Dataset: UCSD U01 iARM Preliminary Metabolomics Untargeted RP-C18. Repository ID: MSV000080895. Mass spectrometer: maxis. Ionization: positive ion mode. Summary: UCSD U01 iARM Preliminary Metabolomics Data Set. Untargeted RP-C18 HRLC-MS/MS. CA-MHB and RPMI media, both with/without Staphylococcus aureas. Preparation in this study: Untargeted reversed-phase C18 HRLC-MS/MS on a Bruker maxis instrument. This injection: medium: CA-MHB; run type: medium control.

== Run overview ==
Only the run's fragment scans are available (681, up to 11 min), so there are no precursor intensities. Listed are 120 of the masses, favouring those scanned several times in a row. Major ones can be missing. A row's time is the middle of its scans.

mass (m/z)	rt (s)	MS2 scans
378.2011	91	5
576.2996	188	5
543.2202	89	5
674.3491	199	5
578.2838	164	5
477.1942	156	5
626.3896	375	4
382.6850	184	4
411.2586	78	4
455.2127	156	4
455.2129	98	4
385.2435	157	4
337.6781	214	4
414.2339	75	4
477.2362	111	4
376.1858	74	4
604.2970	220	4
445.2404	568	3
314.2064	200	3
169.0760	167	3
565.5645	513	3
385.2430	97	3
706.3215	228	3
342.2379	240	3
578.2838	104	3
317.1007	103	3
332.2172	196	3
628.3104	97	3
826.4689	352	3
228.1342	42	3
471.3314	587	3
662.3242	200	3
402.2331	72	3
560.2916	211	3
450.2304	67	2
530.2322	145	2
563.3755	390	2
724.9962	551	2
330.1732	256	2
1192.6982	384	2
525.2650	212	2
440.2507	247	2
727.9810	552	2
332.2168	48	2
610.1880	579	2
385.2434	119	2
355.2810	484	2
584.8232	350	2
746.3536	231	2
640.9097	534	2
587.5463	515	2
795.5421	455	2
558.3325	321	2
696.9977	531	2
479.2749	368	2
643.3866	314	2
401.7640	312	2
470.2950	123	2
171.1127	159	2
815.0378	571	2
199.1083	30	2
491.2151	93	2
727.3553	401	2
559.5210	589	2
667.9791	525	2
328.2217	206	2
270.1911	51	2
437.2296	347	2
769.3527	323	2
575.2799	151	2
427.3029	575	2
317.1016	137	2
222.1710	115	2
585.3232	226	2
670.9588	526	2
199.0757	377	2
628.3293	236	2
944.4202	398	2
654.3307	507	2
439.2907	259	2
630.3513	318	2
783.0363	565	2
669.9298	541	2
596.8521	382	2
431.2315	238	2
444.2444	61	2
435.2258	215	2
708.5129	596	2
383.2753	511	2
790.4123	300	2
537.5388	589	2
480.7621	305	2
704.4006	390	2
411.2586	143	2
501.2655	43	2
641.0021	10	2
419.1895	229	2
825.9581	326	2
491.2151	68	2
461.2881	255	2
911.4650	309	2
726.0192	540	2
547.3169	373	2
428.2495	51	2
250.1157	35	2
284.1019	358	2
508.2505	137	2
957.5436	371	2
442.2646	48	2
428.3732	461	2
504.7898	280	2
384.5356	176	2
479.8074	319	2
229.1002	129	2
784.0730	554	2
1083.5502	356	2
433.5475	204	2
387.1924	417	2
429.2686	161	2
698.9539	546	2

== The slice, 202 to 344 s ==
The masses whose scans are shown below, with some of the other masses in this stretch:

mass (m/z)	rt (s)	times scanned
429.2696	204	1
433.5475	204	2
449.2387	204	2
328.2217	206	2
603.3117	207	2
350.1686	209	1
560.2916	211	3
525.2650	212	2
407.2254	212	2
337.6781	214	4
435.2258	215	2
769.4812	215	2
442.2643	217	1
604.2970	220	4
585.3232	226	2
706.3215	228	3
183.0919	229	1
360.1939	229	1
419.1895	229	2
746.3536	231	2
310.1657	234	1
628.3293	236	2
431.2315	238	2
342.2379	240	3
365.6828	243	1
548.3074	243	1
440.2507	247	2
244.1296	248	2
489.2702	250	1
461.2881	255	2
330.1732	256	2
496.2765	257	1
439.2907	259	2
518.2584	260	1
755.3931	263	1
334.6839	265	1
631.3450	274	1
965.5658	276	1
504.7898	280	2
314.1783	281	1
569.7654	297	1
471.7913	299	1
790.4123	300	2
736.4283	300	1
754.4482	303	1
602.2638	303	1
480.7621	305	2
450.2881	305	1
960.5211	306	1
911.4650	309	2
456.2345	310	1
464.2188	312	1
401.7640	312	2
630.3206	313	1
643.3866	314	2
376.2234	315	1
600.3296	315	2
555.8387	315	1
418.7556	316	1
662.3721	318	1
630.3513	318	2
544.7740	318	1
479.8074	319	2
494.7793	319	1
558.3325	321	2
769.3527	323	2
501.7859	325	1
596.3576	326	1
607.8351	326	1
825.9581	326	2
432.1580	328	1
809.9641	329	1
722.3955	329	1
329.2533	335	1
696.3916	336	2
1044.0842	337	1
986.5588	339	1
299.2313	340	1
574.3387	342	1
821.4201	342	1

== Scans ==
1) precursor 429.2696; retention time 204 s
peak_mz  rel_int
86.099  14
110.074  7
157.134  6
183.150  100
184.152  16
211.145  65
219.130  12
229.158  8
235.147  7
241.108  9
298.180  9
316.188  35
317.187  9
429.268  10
Tentative composition C20H37N4O6+. Confidence 0.83.
Assigned peaks:
157.134 C8H17N2O+
183.150 C10H19N2O+
211.145 C11H19N2O2+
241.108 C12H17O5+
316.188 C14H26N3O5+
429.268 C20H37N4O6+ precursor

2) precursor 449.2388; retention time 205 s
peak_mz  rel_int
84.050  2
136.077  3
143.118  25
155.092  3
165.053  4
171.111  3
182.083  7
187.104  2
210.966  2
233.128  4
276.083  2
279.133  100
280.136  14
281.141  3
Ion C22H33N4O6+, likely [M+H]+ of C22H32N4O6; structure open. Confidence 0.96. Class: Polypeptides.
Chance of each structure for C22H32N4O6 [M+H]+:
CCC(C)C(NC(=O)CN)C(=O)N1CCCC1C(=O)NC(Cc1ccc(O)cc1)C(=O)O (in silico) (17%)
CC(N)C(=O)NC(C(=O)N1CCCC1C(=O)NC(Cc1ccc(O)cc1)C(=O)O)C(C)C (in silico) (3%)
CC(C)CC(NC(=O)CN)C(=O)N1CCCC1C(=O)NC(Cc1ccc(O)cc1)C(=O)O (in silico) (3%)
other (77%)
Assigned peaks:
143.118 C7H15N2O+
182.083 C9H12NO3+

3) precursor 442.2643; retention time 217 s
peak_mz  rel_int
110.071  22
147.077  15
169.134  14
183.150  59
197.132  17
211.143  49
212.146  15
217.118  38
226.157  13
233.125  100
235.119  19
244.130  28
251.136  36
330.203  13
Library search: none. Formula: undetermined.

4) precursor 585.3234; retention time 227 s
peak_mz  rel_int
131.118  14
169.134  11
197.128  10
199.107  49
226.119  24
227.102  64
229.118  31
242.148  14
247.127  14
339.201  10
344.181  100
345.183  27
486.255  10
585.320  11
Ion C26H45N6O9+, likely [M+H]+ of C26H44N6O9; structure open. Confidence 0.99.
Assigned peaks:
131.118 C6H15N2O+
169.134 C9H17N2O+
197.128 C10H17N2O2+
199.107 C9H15N2O3+
226.119 C10H16N3O3+
247.127 C10H19N2O5+
486.255 C21H36N5O8+
585.320 C26H45N6O9+ precursor

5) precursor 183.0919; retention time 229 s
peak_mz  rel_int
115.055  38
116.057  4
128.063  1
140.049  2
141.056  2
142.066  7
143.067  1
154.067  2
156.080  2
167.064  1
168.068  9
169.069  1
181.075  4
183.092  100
Likely Harman, Cc1nccc2c1[nH]c1ccccc12 (C12H10N2, [M+H]+). Confidence 0.80. Class: Harmala alkaloids.
Chance of each structure for C12H10N2 [M+H]+:
Harman, Cc1nccc2c1[nH]c1ccccc12 (80%)
other (20%)
Assigned peaks:
115.055 C9H7+
140.049 C10H6N+
142.066 C10H8N+
154.067 C11H8N+
156.080 C11H10N+
183.092 C12H11N2+ precursor

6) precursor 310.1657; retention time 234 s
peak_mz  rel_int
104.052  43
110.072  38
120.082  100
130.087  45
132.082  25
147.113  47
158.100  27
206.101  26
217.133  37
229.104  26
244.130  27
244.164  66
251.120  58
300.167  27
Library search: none. Formula: undetermined.

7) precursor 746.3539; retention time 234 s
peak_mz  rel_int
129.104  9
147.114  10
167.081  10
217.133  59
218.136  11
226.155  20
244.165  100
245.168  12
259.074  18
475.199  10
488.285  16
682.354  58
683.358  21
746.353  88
Ion C35H52N7O9S+, likely [M+H]+ of C35H51N7O9S; structure open. Confidence 0.96. Class: Polypeptides.
Chance of each structure for C35H51N7O9S [M+H]+:
CS(=O)CCC(NC(=O)C1CCC(=O)N1)C(=O)N1CCCC1C(=O)NC(Cc1ccccc1)C(=O)N1CCCC1C(=O)NC(CCCCN)C(=O)O (in silico) (20%)
other (80%)
Assigned peaks:
129.104 C6H13N2O+
147.114 C6H15N2O2+
167.081 C8H11N2O2+
217.133 C13H17N2O+
226.155 C11H20N3O2+
244.165 C11H22N3O3+
746.353 C35H52N7O9S+ precursor

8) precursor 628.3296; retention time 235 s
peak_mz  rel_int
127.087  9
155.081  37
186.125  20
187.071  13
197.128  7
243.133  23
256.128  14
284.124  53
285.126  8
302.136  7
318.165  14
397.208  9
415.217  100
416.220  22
Ion C27H46N7O10+, likely [M+H]+ of C27H45N7O10; structure open. Confidence 0.98.
Chance of each structure for C27H45N7O10 [M+H]+:
CCC(C)C(NC(=O)C(CCC(=O)O)NC(=O)CNC(=O)C1CCCN1C(=O)C(NC(=O)C(N)CC(N)=O)C(C)C)C(=O)O (in silico) (8%)
CC(C)CC(NC(=O)C(CCC(=O)O)NC(=O)CNC(=O)C1CCCN1C(=O)C(NC(=O)C(N)CC(N)=O)C(C)C)C(=O)O (in silico) (3%)
other (89%)
Assigned peaks:
127.087 C6H11N2O+
155.081 C7H11N2O2+
186.125 C8H16N3O2+

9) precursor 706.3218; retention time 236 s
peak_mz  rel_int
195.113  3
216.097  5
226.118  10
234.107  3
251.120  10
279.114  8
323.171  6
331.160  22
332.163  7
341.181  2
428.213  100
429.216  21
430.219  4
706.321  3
Ion C32H48N7O9S+, likely [M+H]+ of C32H47N7O9S; structure open. Confidence 0.98. Class: Polypeptides.
Chance of each structure for C32H47N7O9S [M+H]+:
CSCCC(N)C(=O)NC(Cc1ccccc1)C(=O)N1CCCC1C(=O)N1CCCC1C(=O)NC(CCC(N)=O)C(=O)NC(CO)C(=O)O (in silico) (21%)
other (79%)

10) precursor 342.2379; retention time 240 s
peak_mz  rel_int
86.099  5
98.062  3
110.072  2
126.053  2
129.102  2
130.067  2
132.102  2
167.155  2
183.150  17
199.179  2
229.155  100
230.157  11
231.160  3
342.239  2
[M+H]+ of C17H31N3O4: diprotin A, CCC(C)C(N)C(=O)N1CCCC1C(=O)NC(C(=O)O)C(C)CC, or an isomer much like it. Confidence 0.94. Class: Carboxylic acids and derivatives.
Chance of each structure for C17H31N3O4 [M+H]+:
diprotin A, CCC(C)C(N)C(=O)N1CCCC1C(=O)NC(C(=O)O)C(C)CC (19%)
Leu-Pro-Ile, CCC(C)C(NC(=O)C1CCCN1C(=O)C(N)CC(C)C)C(=O)O (7%)
Ile-Pro-Leu, CCC(C)C(N)C(=O)N1CCCC1C(=O)NC(CC(C)C)C(=O)O (6%)
Leu-Pro-Leu, CC(C)CC(N)C(=O)N1CCCC1C(=O)NC(CC(C)C)C(=O)O (5%)
other (63%)
Assigned peaks:
183.150 C10H19N2O+
229.155 C11H21N2O3+
342.239 C17H32N3O4+ precursor

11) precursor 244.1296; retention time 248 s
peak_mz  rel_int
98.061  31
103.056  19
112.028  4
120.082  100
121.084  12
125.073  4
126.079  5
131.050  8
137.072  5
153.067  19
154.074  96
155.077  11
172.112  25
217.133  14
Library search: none. Tentative formulas, best first: C10H18N3O4+, score 0.32. Precursor loses C3H9NO2 to 153.067.

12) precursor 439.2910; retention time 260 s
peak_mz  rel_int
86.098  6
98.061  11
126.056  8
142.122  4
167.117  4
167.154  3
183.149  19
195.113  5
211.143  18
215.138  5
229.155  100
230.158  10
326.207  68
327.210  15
Ion C22H39N4O5+, likely [M+H]+ of C22H38N4O5; structure open. Confidence 0.97. Class: Polypeptides.
Chance of each structure for C22H38N4O5 [M+H]+:
CC(C)CC(N)C(=O)N1CCCC1C(=O)N1CCCC1C(=O)NC(CC(C)C)C(=O)O (9%)
CCC(C)C(N)C(=O)N1CCCC1C(=O)N1CCCC1C(=O)NC(CC(C)C)C(=O)O (in silico) (7%)
CCC(C)C(NC(=O)C1CCCN1C(=O)C1CCCN1C(=O)C(N)CC(C)C)C(=O)O (in silico) (4%)
CCC(C)C(N)C(=O)N1CCCC1C(=O)N1CCCC1C(=O)NC(C(=O)O)C(C)CC (in silico) (4%)
other (76%)
Assigned peaks:
86.098 C5H12N+
98.061 C5H8NO+
126.056 C6H8NO2+
183.149 C10H19N2O+
195.113 C10H15N2O2+
215.138 C10H19N2O3+
229.155 C11H21N2O3+
326.207 C16H28N3O4+

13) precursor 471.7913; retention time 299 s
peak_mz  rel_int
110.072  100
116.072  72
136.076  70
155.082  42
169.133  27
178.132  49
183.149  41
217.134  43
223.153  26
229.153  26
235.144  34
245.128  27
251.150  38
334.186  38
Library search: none. Formula: undetermined. Low-mass fragments fit 116.072 C5H10NO2+.

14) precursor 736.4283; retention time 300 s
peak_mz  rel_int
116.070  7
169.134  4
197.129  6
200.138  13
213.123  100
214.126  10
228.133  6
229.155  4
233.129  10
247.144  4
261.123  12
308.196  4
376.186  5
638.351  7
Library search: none. Formula: undetermined. Low-mass fragments fit 116.070 C5H10NO2+.

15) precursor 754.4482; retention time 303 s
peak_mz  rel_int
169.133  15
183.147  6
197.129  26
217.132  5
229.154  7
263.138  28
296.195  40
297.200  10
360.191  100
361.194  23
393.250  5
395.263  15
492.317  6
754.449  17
Ion C39H60N7O8+, likely [M+H]+ of C39H59N7O8; structure open. Confidence 0.89. Class: Polypeptides.
Chance of each structure for C39H59N7O8 [M+H]+:
CC(C)C(N)C(=O)N1CCCC1C(=O)NC(C(=O)NC(C(=O)N1CCCC1C(=O)N1CCCC1C(=O)NC(Cc1ccccc1)C(=O)O)C(C)C)C(C)C (in silico) (12%)
other (88%)
Assigned peaks:
169.133 C9H17N2O+
197.129 C10H17N2O2+
229.154 C11H21N2O3+
754.449 C39H60N7O8+ precursor

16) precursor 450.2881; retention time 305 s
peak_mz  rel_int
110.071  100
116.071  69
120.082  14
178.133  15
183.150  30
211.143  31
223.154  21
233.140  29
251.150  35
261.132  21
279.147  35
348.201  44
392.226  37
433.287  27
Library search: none. Formula: undetermined. Low-mass fragments fit 116.071 C5H10NO2+.

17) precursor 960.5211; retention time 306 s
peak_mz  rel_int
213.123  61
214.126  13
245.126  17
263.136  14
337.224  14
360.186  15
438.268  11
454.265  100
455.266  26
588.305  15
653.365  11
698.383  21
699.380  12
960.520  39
Ion C49H70N9O11+, likely [M+H]+ of C49H69N9O11; structure open. A better scan would help confirm this. Confidence 0.81.

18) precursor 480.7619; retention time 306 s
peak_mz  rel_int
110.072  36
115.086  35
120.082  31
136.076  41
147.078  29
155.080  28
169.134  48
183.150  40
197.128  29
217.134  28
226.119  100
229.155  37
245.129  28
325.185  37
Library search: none. Formula: undetermined. Low-mass fragments fit 115.086 C5H11N2O+.

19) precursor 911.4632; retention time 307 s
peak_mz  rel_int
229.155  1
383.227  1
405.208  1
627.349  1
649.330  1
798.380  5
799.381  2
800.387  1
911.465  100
Tentative composition C46H64N8NaO10+. Confidence 0.66.
Chance of each structure for C46H64N8O10 [M+Na]+:
CCC(C)C(NC(=O)C1CCCN1C(=O)CNC(=O)C1CCCN1C(=O)C(Cc1ccccc1)NC(=O)C1CCCN1C(=O)C(Cc1ccc(O)cc1)NC(=O)C(N)C(C)C)C(=O)O (28%)
CC(C)CC(NC(=O)C1CCCN1C(=O)CNC(=O)C1CCCN1C(=O)C(Cc1ccccc1)NC(=O)C1CCCN1C(=O)C(Cc1ccc(O)cc1)NC(=O)C(N)C(C)C)C(=O)O (in silico) (4%)
other (68%)

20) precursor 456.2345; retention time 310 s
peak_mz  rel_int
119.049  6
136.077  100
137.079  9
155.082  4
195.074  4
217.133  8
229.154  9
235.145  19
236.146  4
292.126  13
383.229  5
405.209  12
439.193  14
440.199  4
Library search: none. Tentative formulas, best first: C21H34N3O8+, score 0.09.

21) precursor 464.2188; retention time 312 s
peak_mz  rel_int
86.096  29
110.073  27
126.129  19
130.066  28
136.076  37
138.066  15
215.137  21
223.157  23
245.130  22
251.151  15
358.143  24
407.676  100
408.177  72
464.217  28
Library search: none. Formula: undetermined. Low-mass fragments fit 130.066 C9H8N+, 126.129 C8H16N+, 86.096 C5H12N+. Often a marker: 130.066 (indole methylene), 86.096 (leucine or isoleucine immonium); isomers are possible.

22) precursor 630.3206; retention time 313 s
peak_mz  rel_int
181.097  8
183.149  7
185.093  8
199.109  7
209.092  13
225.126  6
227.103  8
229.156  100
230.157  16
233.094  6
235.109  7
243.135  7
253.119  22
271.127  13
Tentative composition C30H44N7O8+. This spectrum alone may not be enough to confirm it. Confidence 0.64.
Chance of each structure for C30H43N7O8 [M+H]+:
NCCCCC(NC(=O)C1CCC(=O)N1)C(=O)NC(Cc1ccccc1)C(=O)N1CCCC1C(=O)NC(CCC(N)=O)C(=O)O (in silico) (11%)
other (89%)
Assigned peaks:
181.097 C9H13N2O2+
183.149 C10H19N2O+
185.093 C8H13N2O3+
199.109 C9H15N2O3+
209.092 C10H13N2O3+
229.156 C11H21N2O3+
233.094 C12H13N2O3+
235.109 C12H15N2O3+

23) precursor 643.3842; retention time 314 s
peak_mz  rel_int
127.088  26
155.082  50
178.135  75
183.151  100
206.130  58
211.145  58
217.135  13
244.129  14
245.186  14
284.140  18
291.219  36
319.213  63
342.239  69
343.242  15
Ion C33H51N6O7+, likely [M+H]+ of C33H50N6O7; structure open. Confidence 0.83. Class: Polypeptides.
Chance of each structure for C33H50N6O7 [M+H]+:
CCC(C)C(NC(=O)C(NC(=O)C1CCCN1C(=O)C(Cc1ccccc1)NC(=O)C1CCCN1C(=O)CN)C(C)CC)C(=O)O (9%)
CCC(C)C(NC(=O)C1CCCN1C(=O)C(Cc1ccccc1)NC(=O)C1CCCN1C(=O)CN)C(=O)NC(CC(C)C)C(=O)O (3%)
other (88%)
Assigned peaks:
127.088 C6H11N2O+
155.082 C7H11N2O2+
178.135 C10H16N3+
183.151 C10H19N2O+
206.130 C11H16N3O+
211.145 C11H19N2O2+
217.135 C13H17N2O+
245.186 C12H25N2O3+
284.140 C16H18N3O2+

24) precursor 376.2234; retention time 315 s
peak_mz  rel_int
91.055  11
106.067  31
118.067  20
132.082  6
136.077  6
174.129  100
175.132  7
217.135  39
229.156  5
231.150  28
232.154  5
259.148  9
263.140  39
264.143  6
Tentative composition C20H30N3O4+. A better scan would help confirm this. Confidence 0.85.
Assigned peaks:
91.055 C7H7+
106.067 C7H8N+
118.067 C8H8N+
132.082 C9H10N+
136.077 C8H10NO+
174.129 C12H16N+
217.135 C13H17N2O+
229.156 C11H21N2O3+
231.150 C14H19N2O+
259.148 C15H19N2O2+
263.140 C14H19N2O3+

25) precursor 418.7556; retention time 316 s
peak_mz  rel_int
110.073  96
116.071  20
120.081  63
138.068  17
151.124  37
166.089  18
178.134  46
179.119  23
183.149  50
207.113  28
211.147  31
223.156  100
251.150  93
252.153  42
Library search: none. Formula: undetermined. Low-mass fragments fit 151.124 C9H15N2+, 116.071 C5H10NO2+.

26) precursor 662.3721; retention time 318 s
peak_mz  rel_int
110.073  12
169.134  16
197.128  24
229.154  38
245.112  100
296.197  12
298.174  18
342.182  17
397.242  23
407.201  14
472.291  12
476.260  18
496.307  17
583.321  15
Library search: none. Formula: undetermined.

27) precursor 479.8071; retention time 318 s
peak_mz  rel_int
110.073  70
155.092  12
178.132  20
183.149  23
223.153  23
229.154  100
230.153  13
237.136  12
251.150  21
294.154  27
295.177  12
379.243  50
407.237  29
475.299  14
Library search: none. Formula: undetermined.

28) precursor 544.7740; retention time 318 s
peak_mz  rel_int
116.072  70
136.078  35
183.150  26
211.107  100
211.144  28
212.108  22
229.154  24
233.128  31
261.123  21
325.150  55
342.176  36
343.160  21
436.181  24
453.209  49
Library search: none. Formula: undetermined. Low-mass fragments fit 116.072 C5H10NO2+.

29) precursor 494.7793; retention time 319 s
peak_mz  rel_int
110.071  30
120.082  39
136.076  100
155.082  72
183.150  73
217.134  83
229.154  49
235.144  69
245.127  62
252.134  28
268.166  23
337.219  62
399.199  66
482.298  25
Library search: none. Formula: undetermined.

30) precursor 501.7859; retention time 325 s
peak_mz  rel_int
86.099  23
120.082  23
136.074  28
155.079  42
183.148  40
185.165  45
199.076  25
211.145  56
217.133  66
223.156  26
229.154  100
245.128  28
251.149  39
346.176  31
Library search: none. Formula: undetermined.

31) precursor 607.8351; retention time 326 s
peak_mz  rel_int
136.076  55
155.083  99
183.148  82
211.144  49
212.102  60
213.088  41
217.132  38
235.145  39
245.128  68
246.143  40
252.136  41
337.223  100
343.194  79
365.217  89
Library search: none. Formula: undetermined.

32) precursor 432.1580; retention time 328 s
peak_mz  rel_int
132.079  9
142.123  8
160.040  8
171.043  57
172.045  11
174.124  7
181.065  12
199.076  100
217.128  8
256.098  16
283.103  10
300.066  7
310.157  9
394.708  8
Tentative composition C21H26N3O5S+. Confidence 0.82.
Assigned peaks:
142.123 C8H16NO+
160.040 C9H6NO2+
174.124 C7H16N3O2+
217.128 C11H21O2S+
283.103 C14H19O4S+

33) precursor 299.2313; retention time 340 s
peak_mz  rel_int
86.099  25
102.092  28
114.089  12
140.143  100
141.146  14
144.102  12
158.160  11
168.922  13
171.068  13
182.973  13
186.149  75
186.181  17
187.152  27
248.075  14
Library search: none. Formula: undetermined. Low-mass fragments fit 140.143 C9H18N+.

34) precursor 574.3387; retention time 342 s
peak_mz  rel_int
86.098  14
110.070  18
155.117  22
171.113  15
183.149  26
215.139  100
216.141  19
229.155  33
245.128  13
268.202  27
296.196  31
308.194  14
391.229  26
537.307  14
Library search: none. Formula: undetermined. Low-mass fragments fit 86.098 C5H12N+.

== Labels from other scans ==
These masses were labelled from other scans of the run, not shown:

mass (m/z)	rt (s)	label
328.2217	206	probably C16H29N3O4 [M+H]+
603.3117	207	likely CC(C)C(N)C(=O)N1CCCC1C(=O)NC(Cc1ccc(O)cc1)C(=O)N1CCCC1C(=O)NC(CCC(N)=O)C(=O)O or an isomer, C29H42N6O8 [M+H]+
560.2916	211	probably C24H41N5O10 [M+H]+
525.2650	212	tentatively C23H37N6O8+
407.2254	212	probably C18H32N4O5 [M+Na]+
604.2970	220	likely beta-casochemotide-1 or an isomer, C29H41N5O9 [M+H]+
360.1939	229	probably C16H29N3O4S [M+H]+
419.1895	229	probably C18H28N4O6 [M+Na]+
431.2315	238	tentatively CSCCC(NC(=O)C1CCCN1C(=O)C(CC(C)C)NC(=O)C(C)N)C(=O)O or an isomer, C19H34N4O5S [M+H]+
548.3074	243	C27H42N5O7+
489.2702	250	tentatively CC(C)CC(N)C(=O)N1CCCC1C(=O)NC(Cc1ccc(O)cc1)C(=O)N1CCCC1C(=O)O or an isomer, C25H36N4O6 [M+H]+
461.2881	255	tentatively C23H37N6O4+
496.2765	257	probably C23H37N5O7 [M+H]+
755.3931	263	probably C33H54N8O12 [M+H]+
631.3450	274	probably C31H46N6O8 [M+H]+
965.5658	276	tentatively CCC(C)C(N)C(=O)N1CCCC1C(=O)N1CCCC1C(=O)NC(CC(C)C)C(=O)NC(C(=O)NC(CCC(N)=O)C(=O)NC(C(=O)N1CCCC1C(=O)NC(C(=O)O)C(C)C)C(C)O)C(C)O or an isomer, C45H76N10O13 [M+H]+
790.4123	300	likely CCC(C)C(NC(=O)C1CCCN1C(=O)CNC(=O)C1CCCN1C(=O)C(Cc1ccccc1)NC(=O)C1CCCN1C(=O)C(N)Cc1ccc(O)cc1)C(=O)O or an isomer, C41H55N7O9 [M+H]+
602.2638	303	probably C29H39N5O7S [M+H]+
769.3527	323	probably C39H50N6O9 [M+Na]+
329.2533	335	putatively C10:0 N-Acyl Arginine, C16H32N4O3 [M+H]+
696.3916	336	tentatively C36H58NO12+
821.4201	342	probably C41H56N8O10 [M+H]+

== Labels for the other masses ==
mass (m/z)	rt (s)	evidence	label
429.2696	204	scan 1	tentatively C20H37N4O6+
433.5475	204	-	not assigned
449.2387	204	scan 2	probably C22H32N4O6 [M+H]+
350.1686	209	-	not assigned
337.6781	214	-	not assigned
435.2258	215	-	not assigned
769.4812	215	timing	probably [2M+H]+ of the molecule that gives 407.2254 (C18H32N4O5)
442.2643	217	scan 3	not assigned
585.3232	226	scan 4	probably C26H44N6O9 [M+H]+
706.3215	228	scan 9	probably C32H47N7O9S [M+H]+
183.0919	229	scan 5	likely Harman, C12H10N2 [M+H]+
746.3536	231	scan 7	probably C35H51N7O9S [M+H]+
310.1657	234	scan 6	not assigned
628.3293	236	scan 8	probably C27H45N7O10 [M+H]+
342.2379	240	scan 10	diprotin A or an isomer, C17H31N3O4 [M+H]+
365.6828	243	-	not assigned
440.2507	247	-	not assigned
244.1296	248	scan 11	not assigned
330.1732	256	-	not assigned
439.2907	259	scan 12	probably C22H38N4O5 [M+H]+
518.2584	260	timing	probably [M+Na]+ of the molecule that gives 496.2765 (C23H37N5O7)
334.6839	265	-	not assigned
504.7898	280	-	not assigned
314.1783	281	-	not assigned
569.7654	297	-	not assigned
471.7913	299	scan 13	not assigned
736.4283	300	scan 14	not assigned
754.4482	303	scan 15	probably C39H59N7O8 [M+H]+
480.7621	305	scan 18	not assigned
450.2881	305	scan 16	not assigned
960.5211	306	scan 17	probably C49H69N9O11 [M+H]+
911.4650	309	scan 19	tentatively C46H64N8NaO10+
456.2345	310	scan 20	not assigned
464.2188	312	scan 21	not assigned
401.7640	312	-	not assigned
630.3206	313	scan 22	tentatively C30H44N7O8+
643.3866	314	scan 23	probably C33H50N6O7 [M+H]+
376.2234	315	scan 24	tentatively C20H30N3O4+
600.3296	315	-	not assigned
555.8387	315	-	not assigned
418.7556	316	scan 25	not assigned
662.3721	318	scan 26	not assigned
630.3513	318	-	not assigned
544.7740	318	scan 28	not assigned
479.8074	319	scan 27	not assigned
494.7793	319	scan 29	not assigned
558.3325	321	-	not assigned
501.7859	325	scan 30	not assigned
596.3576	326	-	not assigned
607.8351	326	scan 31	not assigned
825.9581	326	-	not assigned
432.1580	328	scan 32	tentatively C21H26N3O5S+
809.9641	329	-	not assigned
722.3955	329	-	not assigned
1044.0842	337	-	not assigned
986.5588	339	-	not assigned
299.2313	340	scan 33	not assigned
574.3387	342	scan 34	not assigned

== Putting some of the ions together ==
- At 212 s, 2 masses probably come from one molecule, C18H32N4O5: 407.2254 [M+Na]+ and 769.4812 [2M+H]+.
- At 257 s, 2 masses probably come from one molecule, C23H37N5O7: 496.2765 [M+H]+ and 518.2584 [M+Na]+.